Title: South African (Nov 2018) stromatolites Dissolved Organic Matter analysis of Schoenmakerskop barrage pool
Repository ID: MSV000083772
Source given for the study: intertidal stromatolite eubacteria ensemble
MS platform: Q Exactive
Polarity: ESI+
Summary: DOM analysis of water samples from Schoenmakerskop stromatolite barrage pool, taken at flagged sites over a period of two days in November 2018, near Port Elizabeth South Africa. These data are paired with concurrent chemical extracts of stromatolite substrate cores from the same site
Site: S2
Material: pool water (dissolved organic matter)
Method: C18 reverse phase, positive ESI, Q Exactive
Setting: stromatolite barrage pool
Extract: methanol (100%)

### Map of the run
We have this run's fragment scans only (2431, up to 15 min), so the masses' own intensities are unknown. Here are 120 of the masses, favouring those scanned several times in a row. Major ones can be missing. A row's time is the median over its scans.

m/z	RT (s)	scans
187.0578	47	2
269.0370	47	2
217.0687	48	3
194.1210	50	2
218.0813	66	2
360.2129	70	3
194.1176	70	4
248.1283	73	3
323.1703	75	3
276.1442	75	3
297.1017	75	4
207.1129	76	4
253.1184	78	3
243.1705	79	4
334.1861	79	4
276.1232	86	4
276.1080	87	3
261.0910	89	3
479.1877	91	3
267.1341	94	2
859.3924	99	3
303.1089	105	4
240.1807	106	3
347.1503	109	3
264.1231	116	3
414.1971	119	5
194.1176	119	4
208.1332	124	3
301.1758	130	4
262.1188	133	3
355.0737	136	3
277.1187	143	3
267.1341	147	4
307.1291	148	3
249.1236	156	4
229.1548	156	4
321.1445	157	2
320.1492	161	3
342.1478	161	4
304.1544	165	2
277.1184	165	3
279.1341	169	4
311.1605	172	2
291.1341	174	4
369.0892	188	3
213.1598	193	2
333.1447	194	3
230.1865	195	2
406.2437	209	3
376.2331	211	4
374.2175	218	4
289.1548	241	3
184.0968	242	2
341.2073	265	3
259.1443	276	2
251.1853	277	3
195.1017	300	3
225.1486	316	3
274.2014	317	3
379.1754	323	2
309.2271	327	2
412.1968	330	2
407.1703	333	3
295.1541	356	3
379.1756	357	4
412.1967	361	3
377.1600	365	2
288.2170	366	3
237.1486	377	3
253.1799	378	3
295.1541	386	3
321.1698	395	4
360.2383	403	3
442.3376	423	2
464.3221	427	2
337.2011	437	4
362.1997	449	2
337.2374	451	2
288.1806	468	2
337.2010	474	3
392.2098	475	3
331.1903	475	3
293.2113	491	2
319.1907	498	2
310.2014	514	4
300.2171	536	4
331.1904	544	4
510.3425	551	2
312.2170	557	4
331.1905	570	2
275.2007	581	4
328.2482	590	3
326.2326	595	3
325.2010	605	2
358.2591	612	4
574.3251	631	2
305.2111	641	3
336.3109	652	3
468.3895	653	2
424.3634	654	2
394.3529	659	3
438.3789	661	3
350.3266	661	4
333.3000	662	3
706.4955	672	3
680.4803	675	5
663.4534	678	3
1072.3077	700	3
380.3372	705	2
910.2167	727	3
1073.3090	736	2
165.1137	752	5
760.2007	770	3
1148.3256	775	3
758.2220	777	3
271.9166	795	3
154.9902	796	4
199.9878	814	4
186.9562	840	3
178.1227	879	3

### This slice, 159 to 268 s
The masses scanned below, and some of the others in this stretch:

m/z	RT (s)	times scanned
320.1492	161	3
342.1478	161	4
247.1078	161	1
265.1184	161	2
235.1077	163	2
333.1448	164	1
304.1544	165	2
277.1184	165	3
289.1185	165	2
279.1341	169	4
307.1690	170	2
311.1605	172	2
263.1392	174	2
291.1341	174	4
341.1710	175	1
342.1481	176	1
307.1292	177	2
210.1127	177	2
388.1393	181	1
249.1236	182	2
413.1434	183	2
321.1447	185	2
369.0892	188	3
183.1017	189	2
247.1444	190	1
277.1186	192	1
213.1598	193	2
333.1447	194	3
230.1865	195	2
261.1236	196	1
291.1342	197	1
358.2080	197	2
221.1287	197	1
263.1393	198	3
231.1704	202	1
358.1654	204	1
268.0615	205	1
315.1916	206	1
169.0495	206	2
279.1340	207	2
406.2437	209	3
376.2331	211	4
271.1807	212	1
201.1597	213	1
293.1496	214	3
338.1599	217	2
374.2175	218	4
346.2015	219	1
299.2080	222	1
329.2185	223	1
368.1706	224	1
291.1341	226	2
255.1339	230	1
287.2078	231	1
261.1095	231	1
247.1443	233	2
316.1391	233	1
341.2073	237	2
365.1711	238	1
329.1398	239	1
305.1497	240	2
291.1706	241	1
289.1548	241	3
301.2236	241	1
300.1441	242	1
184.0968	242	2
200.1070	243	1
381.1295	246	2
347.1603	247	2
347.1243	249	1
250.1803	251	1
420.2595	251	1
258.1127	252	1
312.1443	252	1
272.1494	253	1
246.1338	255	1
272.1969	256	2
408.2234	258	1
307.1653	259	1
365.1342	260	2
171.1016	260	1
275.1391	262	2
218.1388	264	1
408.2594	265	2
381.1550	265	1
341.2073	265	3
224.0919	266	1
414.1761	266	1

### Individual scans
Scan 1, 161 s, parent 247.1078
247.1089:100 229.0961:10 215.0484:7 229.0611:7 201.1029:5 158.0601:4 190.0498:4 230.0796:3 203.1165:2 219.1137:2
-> Ion formula C13H15N2O3+; adduct and structure open. (p = 1.00).
Peaks: 247.1089 C13H15N2O3+ (precursor) | 229.0961 C13H13N2O2+ loss of H2O | 219.1137 C12H15N2O2+ loss of CO | 201.1029 C12H13N2O+ loss of CH2O2 | 190.0498 C10H8NO3+ loss of C3H7N | 158.0601 C10H8NO+ loss of C3H7NO2

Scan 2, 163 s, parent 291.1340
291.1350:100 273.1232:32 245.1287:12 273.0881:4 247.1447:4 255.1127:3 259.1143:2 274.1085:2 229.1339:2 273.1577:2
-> Ion formula C15H19N2O4+; adduct and structure open. (p = 0.98).
Peaks: 291.1350 C15H19N2O4+ (precursor) | 273.1232 C15H17N2O3+ loss of H2O | 255.1127 C15H15N2O2+ loss of 2 H2O | 247.1447 C14H19N2O2+ loss of CO2 | 245.1287 C14H17N2O2+ loss of CH2O2 | 229.1339 C14H17N2O+ loss of CH2O3

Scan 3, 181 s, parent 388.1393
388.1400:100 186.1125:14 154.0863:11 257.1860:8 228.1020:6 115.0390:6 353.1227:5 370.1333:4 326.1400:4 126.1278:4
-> Best ion formula, uncertain: C20H22NO7+. (p = 0.82).
Peaks: 388.1400 C20H22NO7+ (precursor) | 228.1020 C14H14NO2+ | 186.1125 C9H16NO3+ | 154.0863 C8H12NO2+ | 126.1278 C8H16N+ | 115.0390 C5H7O3+

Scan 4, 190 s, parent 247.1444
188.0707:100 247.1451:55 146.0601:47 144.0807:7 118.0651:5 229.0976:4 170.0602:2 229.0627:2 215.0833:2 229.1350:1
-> Ion formula C14H19N2O2+; adduct and structure open. (p = 1.00).
Peaks: 247.1451 C14H19N2O2+ (precursor) | 188.0707 C11H10NO2+ loss of C3H9N | 146.0601 C9H8NO+ | 144.0807 C10H10N+ | 118.0651 C8H8N+

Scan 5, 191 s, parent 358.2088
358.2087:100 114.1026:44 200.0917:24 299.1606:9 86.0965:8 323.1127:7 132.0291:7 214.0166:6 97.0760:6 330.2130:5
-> CC(C)CC(NC(=O)C1OC1C(=O)O)C(=O)NCCCCNC(=N)N or a close isomer (C15H27N5O5, [M+H]+). (p = 0.92).
Peaks: 358.2087 C15H28N5O5+ (precursor) | 330.2130 C14H28N5O4+ loss of CO | 299.1606 C14H23N2O5+ loss of CH5N3 | 200.0917 C9H14NO4+ | 132.0291 C4H6NO4+ | 114.1026 C5H12N3+ | 97.0760 C5H9N2+ | 86.0965 C5H12N+
Structure candidates for C15H27N5O5 [M+H]+, most likely first: 0.25 CC(C)CC(NC(=O)C1OC1C(=O)O)C(=O)NCCCCNC(=N)N | 0.04 CCC(C)C(NC(=O)C1OC1C(=O)O)C(=O)NCCCCNC(=N)N (in silico) | 0.03 CC(C)CC(NC(=O)C1OC1C(=O)O)C(=O)NCCCCN=CNN | 0.68 something else

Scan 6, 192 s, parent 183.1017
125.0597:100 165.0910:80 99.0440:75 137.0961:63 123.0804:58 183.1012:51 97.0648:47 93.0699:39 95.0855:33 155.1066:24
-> Ion formula C10H15O3+; adduct and structure open. (p = 1.00).
Peaks: 183.1012 C10H15O3+ (precursor) | 165.0910 C10H13O2+ loss of H2O | 155.1066 C9H15O2+ loss of CO | 137.0961 C9H13O+ loss of CH2O2 | 125.0597 C7H9O2+ loss of C3H6O | 123.0804 C8H11O+ loss of C2H4O2 | 99.0440 C5H7O2+ loss of C5H8O | 97.0648 C6H9O+ loss of C4H6O2 | 95.0855 C7H11+ loss of C3H4O3 | 93.0699 C7H9+ loss of C3H6O3

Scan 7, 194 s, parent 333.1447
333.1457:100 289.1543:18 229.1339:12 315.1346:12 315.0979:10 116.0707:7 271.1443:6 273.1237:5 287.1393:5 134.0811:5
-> Ion formula C17H21N2O5+; adduct and structure open. (p = 0.94).
Peaks: 333.1457 C17H21N2O5+ (precursor) | 315.1346 C17H19N2O4+ loss of H2O | 289.1543 C16H21N2O3+ loss of CO2 | 287.1393 C16H19N2O3+ loss of CH2O2 | 273.1237 C15H17N2O3+ loss of C2H4O2 | 271.1443 C16H19N2O2+ loss of CH2O3 | 229.1339 C14H17N2O+ | 134.0811 C5H12NO3+ | 116.0707 C5H10NO2+

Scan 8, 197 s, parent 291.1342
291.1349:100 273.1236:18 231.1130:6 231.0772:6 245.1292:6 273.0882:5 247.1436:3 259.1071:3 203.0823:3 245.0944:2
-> Ion formula C15H19N2O4+; adduct and structure open. (p = 0.98).
Peaks: 291.1349 C15H19N2O4+ (precursor) | 273.1236 C15H17N2O3+ loss of H2O | 259.1071 C14H15N2O3+ loss of CH4O | 247.1436 C14H19N2O2+ loss of CO2 | 245.1292 C14H17N2O2+ loss of CH2O2 | 231.1130 C13H15N2O2+ loss of C2H4O2 | 231.0772 C12H11N2O3+ loss of C3H8O | 203.0823 C11H11N2O2+ loss of C4H8O2

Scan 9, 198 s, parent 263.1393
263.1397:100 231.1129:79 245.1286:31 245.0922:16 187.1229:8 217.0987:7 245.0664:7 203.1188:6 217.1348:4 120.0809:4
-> Ion formula C14H19N2O3+; adduct and structure open. (p = 0.99).
Peaks: 263.1397 C14H19N2O3+ (precursor) | 245.1286 C14H17N2O2+ loss of H2O | 231.1129 C13H15N2O2+ loss of CH4O | 203.1188 C12H15N2O+ loss of C2H4O2 | 187.1229 C12H15N2+ loss of C2H4O3 | 120.0809 C8H10N+

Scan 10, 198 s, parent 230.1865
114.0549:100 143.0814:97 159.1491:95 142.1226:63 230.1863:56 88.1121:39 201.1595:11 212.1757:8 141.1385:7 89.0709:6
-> C11H24N3O2+; most likely C11H23N3O2 as [M+H]+. No structure assigned. (p = 0.99).
Peaks: 230.1863 C11H24N3O2+ (precursor) | 212.1757 C11H22N3O+ loss of H2O | 201.1595 C10H21N2O2+ loss of CH3N | 159.1491 C8H19N2O+ loss of C3H5NO | 143.0814 C6H11N2O2+ loss of C5H13N | 142.1226 C8H16NO+ loss of C3H8N2O | 141.1385 C8H17N2+ loss of C3H7NO2 | 114.0549 C5H8NO2+ | 89.0709 C3H9N2O+ | 88.1121 C5H14N+

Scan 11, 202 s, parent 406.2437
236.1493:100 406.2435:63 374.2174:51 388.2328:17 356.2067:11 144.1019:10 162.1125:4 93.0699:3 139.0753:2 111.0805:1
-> Best ion formula, uncertain: C19H36NO8+. (p = 0.88). Likely class: Fatty Acyls.
Peaks: 406.2435 C19H36NO8+ (precursor) | 388.2328 C19H34NO7+ loss of H2O | 374.2174 C18H32NO7+ loss of CH4O | 356.2067 C18H30NO6+ | 236.1493 C10H22NO5+ | 144.1019 C7H14NO2+

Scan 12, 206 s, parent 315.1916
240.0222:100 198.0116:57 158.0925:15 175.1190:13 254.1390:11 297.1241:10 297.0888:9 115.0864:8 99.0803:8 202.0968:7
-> By mass alone: 115.0864 C5H11N2O+, 99.0803 C6H11O+.

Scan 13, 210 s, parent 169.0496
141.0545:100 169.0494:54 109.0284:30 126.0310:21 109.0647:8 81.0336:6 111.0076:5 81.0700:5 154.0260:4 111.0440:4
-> C8H9O4+; most likely C8H8O4 as [M+H]+. No structure assigned. (p = 0.83).
Peaks: 169.0494 C8H9O4+ (precursor) | 141.0545 C7H9O3+ loss of CO | 126.0310 C6H6O3+• | 111.0076 C5H3O3+ loss of C3H6O | 109.0284 C6H5O2+ loss of C2H4O2 | 81.0700 C6H9+ loss of C2O4 | 81.0336 C5H5O+ loss of C3H4O3

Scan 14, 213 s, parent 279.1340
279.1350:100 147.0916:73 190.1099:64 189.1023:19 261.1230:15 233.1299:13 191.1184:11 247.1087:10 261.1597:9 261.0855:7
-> C14H19N2O4+; most likely C14H18N2O4 as [M+H]+. No structure assigned. (p = 0.89).
Peaks: 279.1350 C14H19N2O4+ (precursor) | 261.1230 C14H17N2O3+ loss of H2O | 191.1184 C11H15N2O+ loss of C3H4O3 | 190.1099 C11H14N2O+• | 189.1023 C11H13N2O+ loss of C3H6O3 | 147.0916 C9H11N2+
Structure candidates for C14H18N2O4 [M+H]+, most likely first: 0.42 alpha-ribazole, Cc1cc2ncn(C3OC(CO)C(O)C3O)c2cc1C | 0.58 something else

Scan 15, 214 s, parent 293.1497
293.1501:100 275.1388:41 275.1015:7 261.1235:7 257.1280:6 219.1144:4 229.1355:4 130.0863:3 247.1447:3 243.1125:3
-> Ion formula C15H21N2O4+; adduct and structure open. (p = 0.98).
Peaks: 293.1501 C15H21N2O4+ (precursor) | 275.1388 C15H19N2O3+ loss of H2O | 261.1235 C14H17N2O3+ loss of CH4O | 257.1280 C15H17N2O2+ loss of 2 H2O | 247.1447 C14H19N2O2+ loss of CH2O2 | 243.1125 C14H15N2O2+ | 130.0863 C6H12NO2+

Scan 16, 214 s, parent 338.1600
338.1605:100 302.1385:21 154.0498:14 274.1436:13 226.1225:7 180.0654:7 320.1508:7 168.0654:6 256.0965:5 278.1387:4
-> C17H24NO6+; most likely C17H23NO6 as [M+H]+. No structure assigned. (p = 0.88).
Peaks: 338.1605 C17H24NO6+ (precursor) | 302.1385 C17H20NO4+ loss of 2 H2O | 278.1387 C15H20NO4+ loss of C2H4O2 | 274.1436 C16H20NO3+ loss of CH2O2 + H2O | 256.0965 C15H14NO3+ | 226.1225 C15H16NO+ | 180.0654 C9H10NO3+ | 168.0654 C8H10NO3+ | 154.0498 C7H8NO3+

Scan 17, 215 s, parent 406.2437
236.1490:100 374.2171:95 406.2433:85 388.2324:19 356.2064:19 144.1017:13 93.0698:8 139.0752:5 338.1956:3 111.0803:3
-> Best ion formula, uncertain: C19H36NO8+. (p = 0.88).
Peaks: 406.2433 C19H36NO8+ (precursor) | 388.2324 C19H34NO7+ loss of H2O | 374.2171 C18H32NO7+ loss of CH4O | 356.2064 C18H30NO6+ | 236.1490 C10H22NO5+ | 144.1017 C7H14NO2+ | 139.0752 C8H11O2+ | 93.0698 C7H9+

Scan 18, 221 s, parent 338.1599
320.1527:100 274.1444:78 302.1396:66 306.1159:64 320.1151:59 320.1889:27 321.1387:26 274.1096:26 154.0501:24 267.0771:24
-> Mass differences fit 2 H2O to 302.1396, CH2O2 + H2O to 274.1444. By mass alone: 154.0501 C7H8NO3+.

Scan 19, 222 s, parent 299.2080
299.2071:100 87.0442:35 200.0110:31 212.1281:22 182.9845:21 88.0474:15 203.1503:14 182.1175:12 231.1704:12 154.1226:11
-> By mass alone: 154.1226 C9H16NO+, 87.0442 C4H7O2+.

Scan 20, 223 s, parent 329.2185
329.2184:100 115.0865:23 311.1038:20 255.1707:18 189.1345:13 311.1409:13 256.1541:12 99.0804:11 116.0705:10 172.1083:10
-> Best ion formula, uncertain: C15H29N4O4+. (p = 0.84).
Peaks: 329.2184 C15H29N4O4+ (precursor) | 256.1541 C13H22NO4+ loss of C2H7N3 | 255.1707 C13H23N2O3+ loss of C2H6N2O | 189.1345 C7H17N4O2+ | 172.1083 C7H14N3O2+ | 116.0705 C5H10NO2+ | 115.0865 C5H11N2O+ | 99.0804 C6H11O+

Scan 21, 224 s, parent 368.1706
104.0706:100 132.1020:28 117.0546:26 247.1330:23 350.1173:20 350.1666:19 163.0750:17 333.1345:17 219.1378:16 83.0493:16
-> Best ion formula, uncertain: C18H26NO7+. (p = 0.87).
Peaks: 247.1330 C15H19O3+ | 219.1378 C14H19O2+ | 163.0750 C10H11O2+ | 132.1020 C6H14NO2+ | 117.0546 C5H9O3+ | 104.0706 C4H10NO2+ | 83.0493 C5H7O+
Structure candidates, most likely first: 0.14 Retrorsine N-oxide, CC=C1CC(C)C(O)(CO)C(=O)OCC2=CC[N+]3([O-])CCC(OC1=O)C23 as [M+H]+ | 0.03 CCc1oc(=O)cc2c1CC1OC(=O)C3(C)C(O)C(O)C(O)C2(C)C13 as [M+NH4]+ | 0.83 something else

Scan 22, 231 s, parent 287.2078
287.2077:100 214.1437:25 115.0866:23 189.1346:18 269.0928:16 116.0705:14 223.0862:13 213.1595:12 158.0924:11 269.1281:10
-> C13H27N4O3+; most likely C13H26N4O3 as [M+H]+. No structure assigned. (p = 0.78).
Peaks: 287.2077 C13H27N4O3+ (precursor) | 214.1437 C11H20NO3+ loss of C2H7N3 | 213.1595 C11H21N2O2+ loss of C2H6N2O | 189.1346 C7H17N4O2+ loss of C6H10O | 158.0924 C6H12N3O2+ | 116.0705 C5H10NO2+ | 115.0866 C5H11N2O+

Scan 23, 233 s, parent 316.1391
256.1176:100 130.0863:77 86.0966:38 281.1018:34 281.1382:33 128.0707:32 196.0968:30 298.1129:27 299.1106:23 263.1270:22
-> Best ion formula, uncertain: C14H22NO7+. (p = 0.89).
Peaks: 281.1018 C14H17O6+ loss of H2O + NH3 | 256.1176 C12H18NO5+ loss of C2H4O2 | 196.0968 C10H14NO3+ | 130.0863 C6H12NO2+ | 128.0707 C6H10NO2+ | 86.0966 C5H12N+

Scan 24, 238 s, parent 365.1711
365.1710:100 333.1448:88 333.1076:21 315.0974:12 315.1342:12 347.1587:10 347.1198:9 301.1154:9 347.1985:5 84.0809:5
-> Best ion formula, uncertain: C18H25N2O6+. This scan alone may not settle the call. (p = 0.89).
Peaks: 365.1710 C18H25N2O6+ (precursor) | 333.1448 C17H21N2O5+ loss of CH4O | 315.1342 C17H19N2O4+ | 84.0809 C5H10N+

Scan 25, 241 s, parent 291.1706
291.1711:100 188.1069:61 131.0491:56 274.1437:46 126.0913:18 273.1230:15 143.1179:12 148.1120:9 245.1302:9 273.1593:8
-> C16H23N2O3+; most likely C16H22N2O3 as [M+H]+. No structure assigned. (p = 0.84).
Peaks: 291.1711 C16H23N2O3+ (precursor) | 274.1437 C16H20NO3+ loss of NH3 | 273.1593 C16H21N2O2+ loss of H2O | 188.1069 C12H14NO+ | 148.1120 C10H14N+ | 143.1179 C7H15N2O+ | 131.0491 C9H7O+ | 126.0913 C7H12NO+

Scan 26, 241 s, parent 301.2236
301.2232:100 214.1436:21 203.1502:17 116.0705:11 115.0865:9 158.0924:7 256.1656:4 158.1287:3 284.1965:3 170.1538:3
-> C14H29N4O3+; most likely C14H28N4O3 as [M+H]+. No structure assigned. (p = 0.98).
Peaks: 301.2232 C14H29N4O3+ (precursor) | 284.1965 C14H26N3O3+ loss of NH3 | 256.1656 C12H22N3O3+ loss of C2H7N | 214.1436 C11H20NO3+ loss of C3H9N3 | 203.1502 C8H19N4O2+ loss of C6H10O | 170.1538 C10H20NO+ | 158.1287 C7H16N3O+ | 158.0924 C6H12N3O2+ | 116.0705 C5H10NO2+ | 115.0865 C5H11N2O+

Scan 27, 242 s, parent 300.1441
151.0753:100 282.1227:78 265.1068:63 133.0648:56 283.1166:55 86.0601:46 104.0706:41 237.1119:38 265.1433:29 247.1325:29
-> Ion formula C14H22NO6+; adduct and structure open. (p = 1.00).
Peaks: 283.1166 C14H19O6+ loss of NH3 | 265.1068 C14H17O5+ loss of H2O + NH3 | 237.1119 C13H17O4+ loss of CH5NO2 | 151.0753 C9H11O2+ | 133.0648 C9H9O+ | 104.0706 C4H10NO2+ | 86.0601 C4H8NO+

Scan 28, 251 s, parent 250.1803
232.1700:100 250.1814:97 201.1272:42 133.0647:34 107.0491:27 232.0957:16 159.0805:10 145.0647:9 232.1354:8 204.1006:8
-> Level 3: C15H23NO2 | [M+H]+ | N,O-Didesvenlafaxine or isomer | C(CNC)(c1ccc(O)cc1)C1(O)CCCCC1.
Peaks: 250.1814 C15H24NO2+ (precursor) | 232.1700 C15H22NO+ loss of H2O | 201.1272 C14H17O+ | 133.0647 C9H9O+ | 107.0491 C7H7O+

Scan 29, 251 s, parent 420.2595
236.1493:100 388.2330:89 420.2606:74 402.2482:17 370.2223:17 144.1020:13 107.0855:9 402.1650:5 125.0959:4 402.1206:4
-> The ion is best explained as C20H38NO8+.
Peaks: 420.2606 C20H38NO8+ (precursor) | 402.2482 C20H36NO7+ loss of H2O | 388.2330 C19H34NO7+ loss of CH4O | 370.2223 C19H32NO6+ | 236.1493 C10H22NO5+ | 144.1020 C7H14NO2+ | 107.0855 C8H11+

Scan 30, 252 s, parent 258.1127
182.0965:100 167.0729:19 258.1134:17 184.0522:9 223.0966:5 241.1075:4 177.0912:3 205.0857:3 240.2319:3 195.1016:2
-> Ion formula C15H16NO3+; adduct and structure open. (p = 0.99).
Peaks: 258.1134 C15H16NO3+ (precursor) | 182.0965 C13H12N+ loss of C2H4O3 | 167.0729 C12H9N+•

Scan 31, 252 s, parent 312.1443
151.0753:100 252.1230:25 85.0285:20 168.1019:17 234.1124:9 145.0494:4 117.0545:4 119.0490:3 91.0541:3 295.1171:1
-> Ion formula C15H22NO6+; adduct and structure open. (p = 1.00).
Peaks: 252.1230 C13H18NO4+ loss of C2H4O2 | 234.1124 C13H16NO3+ loss of C2H6O3 | 168.1019 C9H14NO2+ | 151.0753 C9H11O2+ | 85.0285 C4H5O2+

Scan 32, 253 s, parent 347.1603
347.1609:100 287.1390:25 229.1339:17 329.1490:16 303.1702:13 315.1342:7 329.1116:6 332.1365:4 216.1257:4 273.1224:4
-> C18H23N2O5+; most likely C18H22N2O5 as [M+H]+. No structure assigned. (p = 0.82).
Peaks: 347.1609 C18H23N2O5+ (precursor) | 332.1365 C17H20N2O5+• | 329.1490 C18H21N2O4+ loss of H2O | 315.1342 C17H19N2O4+ loss of CH4O | 303.1702 C17H23N2O3+ loss of CO2 | 287.1390 C16H19N2O3+ loss of C2H4O2 | 273.1224 C15H17N2O3+ loss of C3H6O2 | 229.1339 C14H17N2O+ | 216.1257 C13H16N2O+•

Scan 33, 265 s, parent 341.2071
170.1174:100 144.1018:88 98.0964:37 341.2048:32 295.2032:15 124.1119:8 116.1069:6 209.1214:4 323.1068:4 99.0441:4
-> Perindoprilat, CCCC(NC(C)C(=O)N1C(C(=O)O)CC2CCCCC21)C(=O)O or a close isomer (C17H28N2O5, [M+H]+). (p = 0.95).
Peaks: 341.2048 C17H29N2O5+ (precursor) | 170.1174 C9H16NO2+ | 144.1018 C7H14NO2+ | 124.1119 C8H14N+ | 116.1069 C6H14NO+ | 99.0441 C5H7O2+ | 98.0964 C6H12N+

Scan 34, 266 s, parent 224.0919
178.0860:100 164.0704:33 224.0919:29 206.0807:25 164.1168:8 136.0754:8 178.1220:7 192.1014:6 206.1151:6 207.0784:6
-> C11H14NO4+; most likely C11H13NO4 as [M+H]+. No structure assigned. (p = 0.83).
Peaks: 224.0919 C11H14NO4+ (precursor) | 206.0807 C11H12NO3+ loss of H2O | 178.0860 C10H12NO2+ loss of CH2O2 | 164.0704 C9H10NO2+ loss of C2H4O2 | 136.0754 C8H10NO+ loss of C3H4O3
Structure candidates for C11H13NO4 [M+H]+, most likely first: 0.10 CC1(C(=O)O)NCCc2cc(O)c(O)cc21 | 0.90 something else

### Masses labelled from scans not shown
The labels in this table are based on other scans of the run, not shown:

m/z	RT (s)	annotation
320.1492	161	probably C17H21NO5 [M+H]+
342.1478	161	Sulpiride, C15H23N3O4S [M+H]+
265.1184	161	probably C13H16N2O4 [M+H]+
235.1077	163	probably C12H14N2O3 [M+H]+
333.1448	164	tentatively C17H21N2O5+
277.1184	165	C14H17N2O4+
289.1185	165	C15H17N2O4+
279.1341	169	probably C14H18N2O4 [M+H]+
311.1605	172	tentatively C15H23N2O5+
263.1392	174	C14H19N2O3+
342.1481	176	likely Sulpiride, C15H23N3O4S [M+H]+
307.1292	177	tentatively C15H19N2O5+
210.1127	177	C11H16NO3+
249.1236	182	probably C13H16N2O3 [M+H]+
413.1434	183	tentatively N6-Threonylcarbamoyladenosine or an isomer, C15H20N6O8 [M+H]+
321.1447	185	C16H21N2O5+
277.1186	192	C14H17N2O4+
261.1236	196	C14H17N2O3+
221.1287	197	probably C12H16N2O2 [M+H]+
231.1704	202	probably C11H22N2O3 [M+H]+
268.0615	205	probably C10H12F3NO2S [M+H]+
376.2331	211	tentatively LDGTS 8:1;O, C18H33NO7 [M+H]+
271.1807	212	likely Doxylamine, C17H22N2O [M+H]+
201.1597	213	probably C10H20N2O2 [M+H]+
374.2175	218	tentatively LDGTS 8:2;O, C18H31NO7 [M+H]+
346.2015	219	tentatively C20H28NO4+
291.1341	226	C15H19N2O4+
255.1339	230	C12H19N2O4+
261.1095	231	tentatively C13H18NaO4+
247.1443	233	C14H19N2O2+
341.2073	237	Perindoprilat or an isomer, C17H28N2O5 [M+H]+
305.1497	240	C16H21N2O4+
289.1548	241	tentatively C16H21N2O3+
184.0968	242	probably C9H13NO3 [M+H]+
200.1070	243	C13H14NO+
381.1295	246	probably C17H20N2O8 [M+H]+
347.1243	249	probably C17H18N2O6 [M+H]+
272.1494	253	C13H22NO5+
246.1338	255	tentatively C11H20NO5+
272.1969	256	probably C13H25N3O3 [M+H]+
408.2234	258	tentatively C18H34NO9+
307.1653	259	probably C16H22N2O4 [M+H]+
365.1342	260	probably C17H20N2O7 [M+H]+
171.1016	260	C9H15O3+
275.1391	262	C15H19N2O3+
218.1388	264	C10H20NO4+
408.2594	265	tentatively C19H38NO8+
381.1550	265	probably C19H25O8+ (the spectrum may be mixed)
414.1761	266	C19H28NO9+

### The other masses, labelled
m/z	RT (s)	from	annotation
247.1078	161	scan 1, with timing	probably [M+H-H2O]+ of the molecule that gives 265.1184 (C13H16N2O4)
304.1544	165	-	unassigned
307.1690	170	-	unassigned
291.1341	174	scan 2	C15H19N2O4+
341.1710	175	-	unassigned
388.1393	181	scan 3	tentatively C20H22NO7+
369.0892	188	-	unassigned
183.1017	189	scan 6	C10H15O3+
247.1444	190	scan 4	C14H19N2O2+
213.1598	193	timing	probably [M+H-NH3]+ of the molecule that gives 230.1865 (C11H23N3O2)
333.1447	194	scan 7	C17H21N2O5+
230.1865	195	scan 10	probably C11H23N3O2 [M+H]+
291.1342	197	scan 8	C15H19N2O4+
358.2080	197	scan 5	CC(C)CC(NC(=O)C1OC1C(=O)O)C(=O)NCCCCNC(=N)N or an isomer, C15H27N5O5 [M+H]+, usually a lab contaminant
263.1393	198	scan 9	C14H19N2O3+
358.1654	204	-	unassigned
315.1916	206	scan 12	unassigned
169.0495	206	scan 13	probably C8H8O4 [M+H]+
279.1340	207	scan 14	probably C14H18N2O4 [M+H]+
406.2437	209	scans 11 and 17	tentatively C19H36NO8+
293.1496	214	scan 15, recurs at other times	C15H21N2O4+ (perhaps background, or a peak's tail)
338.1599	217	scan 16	probably C17H23NO6 [M+H]+
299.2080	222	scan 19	unassigned
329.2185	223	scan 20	tentatively C15H29N4O4+
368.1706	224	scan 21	tentatively C18H26NO7+
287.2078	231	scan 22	probably C13H26N4O3 [M+H]+
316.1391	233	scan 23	tentatively C14H22NO7+
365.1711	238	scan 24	tentatively C18H25N2O6+
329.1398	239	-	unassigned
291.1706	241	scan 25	probably C16H22N2O3 [M+H]+
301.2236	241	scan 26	probably C14H28N4O3 [M+H]+
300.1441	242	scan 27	C14H22NO6+
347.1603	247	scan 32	probably C18H22N2O5 [M+H]+
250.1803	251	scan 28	tentatively N,O-Didesvenlafaxine or an isomer, C15H23NO2 [M+H]+
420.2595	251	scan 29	C20H38NO8+
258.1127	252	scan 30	C15H16NO3+
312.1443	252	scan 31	C15H22NO6+
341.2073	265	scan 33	Perindoprilat or an isomer, C17H28N2O5 [M+H]+
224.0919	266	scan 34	probably C11H13NO4 [M+H]+

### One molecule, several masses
- At 161 s, 2 masses probably come from one molecule, C13H16N2O4: 265.1184 [M+H]+ and 247.1078 [M+H-H2O]+.
- At 195 s, 2 masses probably come from one molecule, C11H23N3O2: 230.1865 [M+H]+ and 213.1598 [M+H-NH3]+.